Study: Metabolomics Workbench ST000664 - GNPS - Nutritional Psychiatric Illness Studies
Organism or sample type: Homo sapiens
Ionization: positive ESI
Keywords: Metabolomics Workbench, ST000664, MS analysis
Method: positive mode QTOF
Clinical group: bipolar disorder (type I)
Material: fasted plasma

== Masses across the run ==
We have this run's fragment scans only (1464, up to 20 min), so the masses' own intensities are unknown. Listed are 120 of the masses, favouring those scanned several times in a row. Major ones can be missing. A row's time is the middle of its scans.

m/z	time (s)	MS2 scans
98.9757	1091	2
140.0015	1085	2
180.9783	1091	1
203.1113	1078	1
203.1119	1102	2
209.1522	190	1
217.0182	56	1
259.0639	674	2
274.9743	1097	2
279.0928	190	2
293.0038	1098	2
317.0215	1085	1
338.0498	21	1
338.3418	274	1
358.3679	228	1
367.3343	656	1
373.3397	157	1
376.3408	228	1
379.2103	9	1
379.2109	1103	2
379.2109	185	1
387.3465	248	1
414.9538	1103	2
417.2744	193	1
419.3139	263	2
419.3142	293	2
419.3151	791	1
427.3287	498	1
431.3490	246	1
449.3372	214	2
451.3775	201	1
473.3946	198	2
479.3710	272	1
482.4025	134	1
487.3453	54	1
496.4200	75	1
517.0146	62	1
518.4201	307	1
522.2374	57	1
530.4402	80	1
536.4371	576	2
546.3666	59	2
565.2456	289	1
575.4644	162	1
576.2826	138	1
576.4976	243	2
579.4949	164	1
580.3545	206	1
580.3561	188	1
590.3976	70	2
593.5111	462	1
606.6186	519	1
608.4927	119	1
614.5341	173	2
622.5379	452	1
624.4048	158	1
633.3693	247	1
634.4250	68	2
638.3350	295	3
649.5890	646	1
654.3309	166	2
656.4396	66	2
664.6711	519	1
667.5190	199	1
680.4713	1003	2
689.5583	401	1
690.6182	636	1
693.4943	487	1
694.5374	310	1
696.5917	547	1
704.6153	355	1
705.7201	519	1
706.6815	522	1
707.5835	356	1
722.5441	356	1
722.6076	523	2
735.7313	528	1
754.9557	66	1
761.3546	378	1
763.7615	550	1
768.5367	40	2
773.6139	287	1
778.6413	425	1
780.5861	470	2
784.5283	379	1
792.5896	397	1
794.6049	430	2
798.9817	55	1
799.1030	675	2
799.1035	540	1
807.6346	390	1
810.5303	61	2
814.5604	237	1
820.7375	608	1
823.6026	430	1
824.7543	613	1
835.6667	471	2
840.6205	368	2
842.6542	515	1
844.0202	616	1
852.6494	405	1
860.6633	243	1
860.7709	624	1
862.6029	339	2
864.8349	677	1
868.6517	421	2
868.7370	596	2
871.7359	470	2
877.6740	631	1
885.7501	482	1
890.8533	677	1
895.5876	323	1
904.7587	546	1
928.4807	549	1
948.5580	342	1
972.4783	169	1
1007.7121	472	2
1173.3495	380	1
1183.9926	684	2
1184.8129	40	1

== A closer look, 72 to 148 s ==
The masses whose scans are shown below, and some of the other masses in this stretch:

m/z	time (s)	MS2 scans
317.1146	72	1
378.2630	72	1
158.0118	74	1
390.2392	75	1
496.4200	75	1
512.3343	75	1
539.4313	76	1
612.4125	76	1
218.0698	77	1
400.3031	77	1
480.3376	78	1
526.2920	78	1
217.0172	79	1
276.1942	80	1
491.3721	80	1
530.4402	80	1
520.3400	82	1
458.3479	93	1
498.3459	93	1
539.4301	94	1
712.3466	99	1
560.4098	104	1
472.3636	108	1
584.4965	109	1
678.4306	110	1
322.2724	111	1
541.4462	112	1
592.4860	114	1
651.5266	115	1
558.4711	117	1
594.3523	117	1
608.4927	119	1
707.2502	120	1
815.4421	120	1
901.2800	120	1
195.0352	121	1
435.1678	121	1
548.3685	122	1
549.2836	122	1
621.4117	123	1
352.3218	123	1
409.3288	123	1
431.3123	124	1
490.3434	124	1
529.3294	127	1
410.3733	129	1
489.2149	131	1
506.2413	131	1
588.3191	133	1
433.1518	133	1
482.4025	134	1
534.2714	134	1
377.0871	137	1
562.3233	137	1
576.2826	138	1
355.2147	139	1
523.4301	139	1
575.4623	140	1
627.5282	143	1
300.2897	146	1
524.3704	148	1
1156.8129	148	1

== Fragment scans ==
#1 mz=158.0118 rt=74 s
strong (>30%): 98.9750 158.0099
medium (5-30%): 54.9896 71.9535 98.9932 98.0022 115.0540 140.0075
Reads as inorganic or metal-containing ion.

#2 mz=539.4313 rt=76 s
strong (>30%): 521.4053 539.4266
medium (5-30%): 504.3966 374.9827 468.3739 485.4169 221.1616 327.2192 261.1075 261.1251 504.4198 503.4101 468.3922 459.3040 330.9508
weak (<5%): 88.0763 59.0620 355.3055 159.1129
Ion formula probably C32H59O6+. A better scan would help confirm this.

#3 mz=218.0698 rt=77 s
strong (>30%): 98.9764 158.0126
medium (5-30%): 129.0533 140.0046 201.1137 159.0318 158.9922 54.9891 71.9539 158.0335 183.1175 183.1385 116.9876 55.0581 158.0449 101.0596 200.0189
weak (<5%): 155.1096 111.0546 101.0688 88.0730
Reads as calcium adduct ion (CaC7H16NO4+).

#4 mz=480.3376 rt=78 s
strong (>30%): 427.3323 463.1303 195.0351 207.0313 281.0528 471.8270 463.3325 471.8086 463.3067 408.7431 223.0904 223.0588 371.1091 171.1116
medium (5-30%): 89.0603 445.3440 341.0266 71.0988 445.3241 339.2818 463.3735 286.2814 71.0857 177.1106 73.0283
Fragments with one fitting formula: 89.0603 C4H9O2+, 73.0283 C3H5O2+, 71.0857 C5H11+.

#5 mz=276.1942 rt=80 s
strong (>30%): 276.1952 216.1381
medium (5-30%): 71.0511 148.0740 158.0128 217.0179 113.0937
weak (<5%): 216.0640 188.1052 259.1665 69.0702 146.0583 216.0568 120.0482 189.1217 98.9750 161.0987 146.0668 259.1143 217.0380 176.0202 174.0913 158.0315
Ranked ion formulas (unconfirmed): C17H26NO2+, score 0.09.

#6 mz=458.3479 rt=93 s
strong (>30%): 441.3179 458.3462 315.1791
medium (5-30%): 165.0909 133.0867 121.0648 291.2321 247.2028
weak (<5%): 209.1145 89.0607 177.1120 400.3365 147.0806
Ion C25H48NO6+, likely [M+NH4]+ of C25H44O6; structure open.

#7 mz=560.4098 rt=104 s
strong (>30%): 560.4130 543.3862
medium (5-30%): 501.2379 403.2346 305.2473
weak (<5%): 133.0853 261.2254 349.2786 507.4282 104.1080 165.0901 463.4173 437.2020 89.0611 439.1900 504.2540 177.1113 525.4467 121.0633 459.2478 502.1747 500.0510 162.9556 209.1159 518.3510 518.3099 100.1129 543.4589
Losses from the precursor: NH3 to 543.3862. Fragments with one fitting formula: 104.1080 C5H14NO+, 89.0611 C4H9O2+.

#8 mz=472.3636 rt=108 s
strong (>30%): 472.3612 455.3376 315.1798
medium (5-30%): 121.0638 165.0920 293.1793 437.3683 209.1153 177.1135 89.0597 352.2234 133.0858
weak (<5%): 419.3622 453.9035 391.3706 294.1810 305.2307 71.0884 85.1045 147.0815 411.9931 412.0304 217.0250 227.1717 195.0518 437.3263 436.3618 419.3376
Ion C26H50NO6+, likely [M+NH4]+ of C26H46O6; structure open. Class: Benzene and substituted derivatives.
Peaks: m/z 165.0920 C10H13O2+; m/z 315.1798 C16H27O6+; m/z 455.3376 C26H47O6+ loss of NH3; m/z 472.3612 precursor

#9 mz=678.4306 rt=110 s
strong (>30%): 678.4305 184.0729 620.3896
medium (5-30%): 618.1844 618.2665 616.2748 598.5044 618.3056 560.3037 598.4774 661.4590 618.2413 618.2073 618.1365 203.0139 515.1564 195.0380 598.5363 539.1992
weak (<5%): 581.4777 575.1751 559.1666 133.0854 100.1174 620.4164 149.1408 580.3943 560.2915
Losses from the precursor: SO3 to 598.4774. Fragments with one fitting formula: 149.1408 C5H17N4O+.

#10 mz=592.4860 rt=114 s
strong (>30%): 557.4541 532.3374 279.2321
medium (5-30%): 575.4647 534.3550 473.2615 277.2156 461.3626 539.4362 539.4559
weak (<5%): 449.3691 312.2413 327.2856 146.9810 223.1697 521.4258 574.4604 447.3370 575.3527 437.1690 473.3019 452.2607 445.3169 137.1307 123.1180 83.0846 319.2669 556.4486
Losses from the precursor: NH3 to 575.4647, H2O + NH3 to 557.4541.

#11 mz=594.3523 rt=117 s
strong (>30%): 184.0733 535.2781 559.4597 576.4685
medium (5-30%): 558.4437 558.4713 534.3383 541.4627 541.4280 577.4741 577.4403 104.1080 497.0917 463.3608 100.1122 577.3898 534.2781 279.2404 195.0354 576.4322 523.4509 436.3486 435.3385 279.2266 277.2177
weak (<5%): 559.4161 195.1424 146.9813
Ion formula probably C30H54NNaO7P+.
Peaks: m/z 100.1122 C6H14N+; m/z 104.1080 C5H14NO+; m/z 146.9813 C2H5NaO4P+; m/z 277.2177 C18H29O2+; m/z 535.2781 C27H45NaO7P+ loss of C3H9N

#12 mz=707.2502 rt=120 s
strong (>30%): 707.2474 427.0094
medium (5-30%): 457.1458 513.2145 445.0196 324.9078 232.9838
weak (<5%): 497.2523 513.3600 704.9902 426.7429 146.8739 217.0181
Ranked ion formulas (unconfirmed): C25H49NaO19P+, score 0.11.

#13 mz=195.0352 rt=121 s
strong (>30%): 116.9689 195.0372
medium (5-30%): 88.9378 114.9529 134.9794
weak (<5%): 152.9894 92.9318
Reads as inorganic or metal-containing ion.

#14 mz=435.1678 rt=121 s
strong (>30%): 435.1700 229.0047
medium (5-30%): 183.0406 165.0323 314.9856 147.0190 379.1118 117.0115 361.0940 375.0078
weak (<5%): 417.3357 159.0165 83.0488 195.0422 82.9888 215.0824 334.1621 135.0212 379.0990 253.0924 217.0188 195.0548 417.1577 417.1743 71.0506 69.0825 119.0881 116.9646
Ion C19H33O7P2+, likely [M+H]+ of C19H32O7P2; structure open. Class: Benzene and substituted derivatives. A better scan would help confirm this.
Chance of each structure for C19H32O7P2 [M+H]+: CC(C)(C)c1ccc(OP2OCC(CO)(COP(O)O)CO2)c(C(C)(C)C)c1 (in silico), p=0.16; something else, p=0.84
Peaks: m/z 83.0488 C5H7O+; m/z 165.0323 C5H10O4P+; m/z 435.1700 precursor

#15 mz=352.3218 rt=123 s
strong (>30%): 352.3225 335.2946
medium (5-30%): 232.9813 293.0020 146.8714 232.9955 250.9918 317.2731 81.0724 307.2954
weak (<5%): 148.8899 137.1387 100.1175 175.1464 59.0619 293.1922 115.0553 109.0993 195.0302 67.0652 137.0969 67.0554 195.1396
Ion formula probably C22H42NO2+.

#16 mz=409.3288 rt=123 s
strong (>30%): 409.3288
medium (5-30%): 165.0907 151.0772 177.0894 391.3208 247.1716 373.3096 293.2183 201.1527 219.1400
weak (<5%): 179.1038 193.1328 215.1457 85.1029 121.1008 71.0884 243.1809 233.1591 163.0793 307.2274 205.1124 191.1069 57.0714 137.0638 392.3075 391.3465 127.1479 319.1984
Losses from the precursor: H2O to 391.3208, 2 H2O to 373.3096. Fragments with one fitting formula: 127.1479 C9H19+.

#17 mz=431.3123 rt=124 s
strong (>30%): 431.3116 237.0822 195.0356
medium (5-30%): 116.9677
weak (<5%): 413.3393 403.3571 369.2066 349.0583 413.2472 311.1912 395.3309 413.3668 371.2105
Ion formula probably C25H44NaO4+. This ion alone may not settle the call.

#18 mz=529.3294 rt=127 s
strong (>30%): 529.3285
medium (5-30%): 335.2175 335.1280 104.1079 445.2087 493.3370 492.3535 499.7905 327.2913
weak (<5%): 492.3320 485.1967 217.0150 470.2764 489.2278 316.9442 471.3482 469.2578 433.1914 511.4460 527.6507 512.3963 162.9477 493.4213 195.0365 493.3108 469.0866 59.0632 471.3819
Fragments with one fitting formula: 104.1079 C5H14NO+.

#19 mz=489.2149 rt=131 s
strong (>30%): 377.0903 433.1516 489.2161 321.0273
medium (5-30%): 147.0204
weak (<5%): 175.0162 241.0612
Ion formula probably C23H39O7P2+. This ion alone may not settle the call.
Peaks: m/z 147.0204 C5H8O3P+; m/z 175.0162 C6H8O4P+; m/z 321.0273 C11H15O7P2+; m/z 377.0903 C15H23O7P2+; m/z 489.2161 precursor

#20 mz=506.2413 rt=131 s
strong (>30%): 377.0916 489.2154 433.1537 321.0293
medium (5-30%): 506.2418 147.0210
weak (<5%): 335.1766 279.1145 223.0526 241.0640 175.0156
Ion C23H42NO7P2+, likely [M+NH4]+ of C23H38O7P2; structure open.
Chance of each structure for C23H38O7P2 [M+NH4]+: CC(C)(C)c1cc(C(C)(C)C)c(OP2OCC3(CO2)COP(=O)(O)OC3)c(C(C)(C)C)c1 (in silico), p=0.18; something else, p=0.82
Peaks: m/z 147.0210 C5H8O3P+; m/z 321.0293 C11H15O7P2+; m/z 377.0916 C15H23O7P2+; m/z 433.1537 C19H31O7P2+ loss of C4H11N; m/z 489.2154 C23H39O7P2+ loss of NH3; m/z 506.2418 precursor

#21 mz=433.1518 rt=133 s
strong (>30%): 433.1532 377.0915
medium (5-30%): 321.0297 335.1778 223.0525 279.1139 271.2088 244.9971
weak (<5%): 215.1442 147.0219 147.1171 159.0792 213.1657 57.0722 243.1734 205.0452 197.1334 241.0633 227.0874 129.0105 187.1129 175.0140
Ranked ion formulas (unconfirmed): C21H26N2O6P+, score 0.13. Losses from the precursor: C4H8 to 377.0915, H3PO4 to 335.1778. Fragments with one fitting formula: 147.1171 C11H15+.

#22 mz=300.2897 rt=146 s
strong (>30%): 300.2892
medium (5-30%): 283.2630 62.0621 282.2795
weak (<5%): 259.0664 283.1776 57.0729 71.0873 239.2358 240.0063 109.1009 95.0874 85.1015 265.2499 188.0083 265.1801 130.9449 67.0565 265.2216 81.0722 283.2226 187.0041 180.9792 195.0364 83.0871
Ion C18H38NO2+, likely [M+H]+ of C18H37NO2; structure open. Class: Organonitrogen compounds.
Peaks: m/z 85.1015 C6H13+; m/z 109.1009 C8H13+; m/z 282.2795 C18H36NO+ loss of H2O; m/z 283.2630 C18H35O2+ loss of NH3; m/z 300.2892 precursor

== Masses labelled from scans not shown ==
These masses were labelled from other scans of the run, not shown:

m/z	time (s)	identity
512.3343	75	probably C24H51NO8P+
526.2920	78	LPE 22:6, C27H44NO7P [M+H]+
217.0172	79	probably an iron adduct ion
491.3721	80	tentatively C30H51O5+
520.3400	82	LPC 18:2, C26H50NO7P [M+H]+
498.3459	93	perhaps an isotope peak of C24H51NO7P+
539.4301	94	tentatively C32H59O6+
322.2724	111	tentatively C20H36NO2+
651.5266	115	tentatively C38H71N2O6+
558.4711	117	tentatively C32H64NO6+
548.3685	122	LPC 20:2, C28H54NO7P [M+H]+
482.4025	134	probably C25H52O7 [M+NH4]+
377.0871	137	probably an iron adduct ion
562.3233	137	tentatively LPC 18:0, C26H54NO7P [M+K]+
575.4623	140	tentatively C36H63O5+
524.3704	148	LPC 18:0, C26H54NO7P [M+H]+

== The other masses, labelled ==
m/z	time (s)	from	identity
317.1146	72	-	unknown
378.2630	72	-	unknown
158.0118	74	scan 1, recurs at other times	probably an inorganic or metal-containing ion (perhaps background, or a peak's tail)
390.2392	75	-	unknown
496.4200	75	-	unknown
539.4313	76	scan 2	tentatively C32H59O6+
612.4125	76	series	probably an ethoxylated polymer, one of a series with steps of C2H4O
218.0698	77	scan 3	probably a calcium adduct ion
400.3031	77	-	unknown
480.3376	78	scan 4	unknown
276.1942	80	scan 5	unknown
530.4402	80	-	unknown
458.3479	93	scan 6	probably C25H44O6 [M+NH4]+
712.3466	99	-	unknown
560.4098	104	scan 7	unknown
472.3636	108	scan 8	probably C26H46O6 [M+NH4]+
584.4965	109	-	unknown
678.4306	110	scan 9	unknown
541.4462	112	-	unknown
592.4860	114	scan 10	unknown
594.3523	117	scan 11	tentatively C30H54NNaO7P+
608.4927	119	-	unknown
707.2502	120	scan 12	unknown
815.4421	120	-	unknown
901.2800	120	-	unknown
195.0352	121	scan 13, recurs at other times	probably an inorganic or metal-containing ion (perhaps background, or a peak's tail)
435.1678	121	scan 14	probably C19H32O7P2 [M+H]+
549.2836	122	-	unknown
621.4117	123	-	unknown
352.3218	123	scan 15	tentatively C22H42NO2+
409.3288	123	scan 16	unknown
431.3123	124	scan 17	tentatively C25H44NaO4+
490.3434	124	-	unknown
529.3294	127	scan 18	unknown
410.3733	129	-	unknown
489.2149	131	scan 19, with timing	probably [M+H]+ of the molecule that gives 506.2413 (C23H38O7P2)
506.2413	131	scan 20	probably C23H38O7P2 [M+NH4]+
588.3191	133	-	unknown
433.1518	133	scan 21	unknown
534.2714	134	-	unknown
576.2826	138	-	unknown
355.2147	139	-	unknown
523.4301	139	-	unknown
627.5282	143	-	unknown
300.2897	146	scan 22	probably C18H37NO2 [M+H]+
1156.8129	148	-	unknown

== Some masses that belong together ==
- At 131 s, 2 masses probably come from one molecule, C23H38O7P2: 506.2413 [M+NH4]+ and 489.2149 [M+H]+.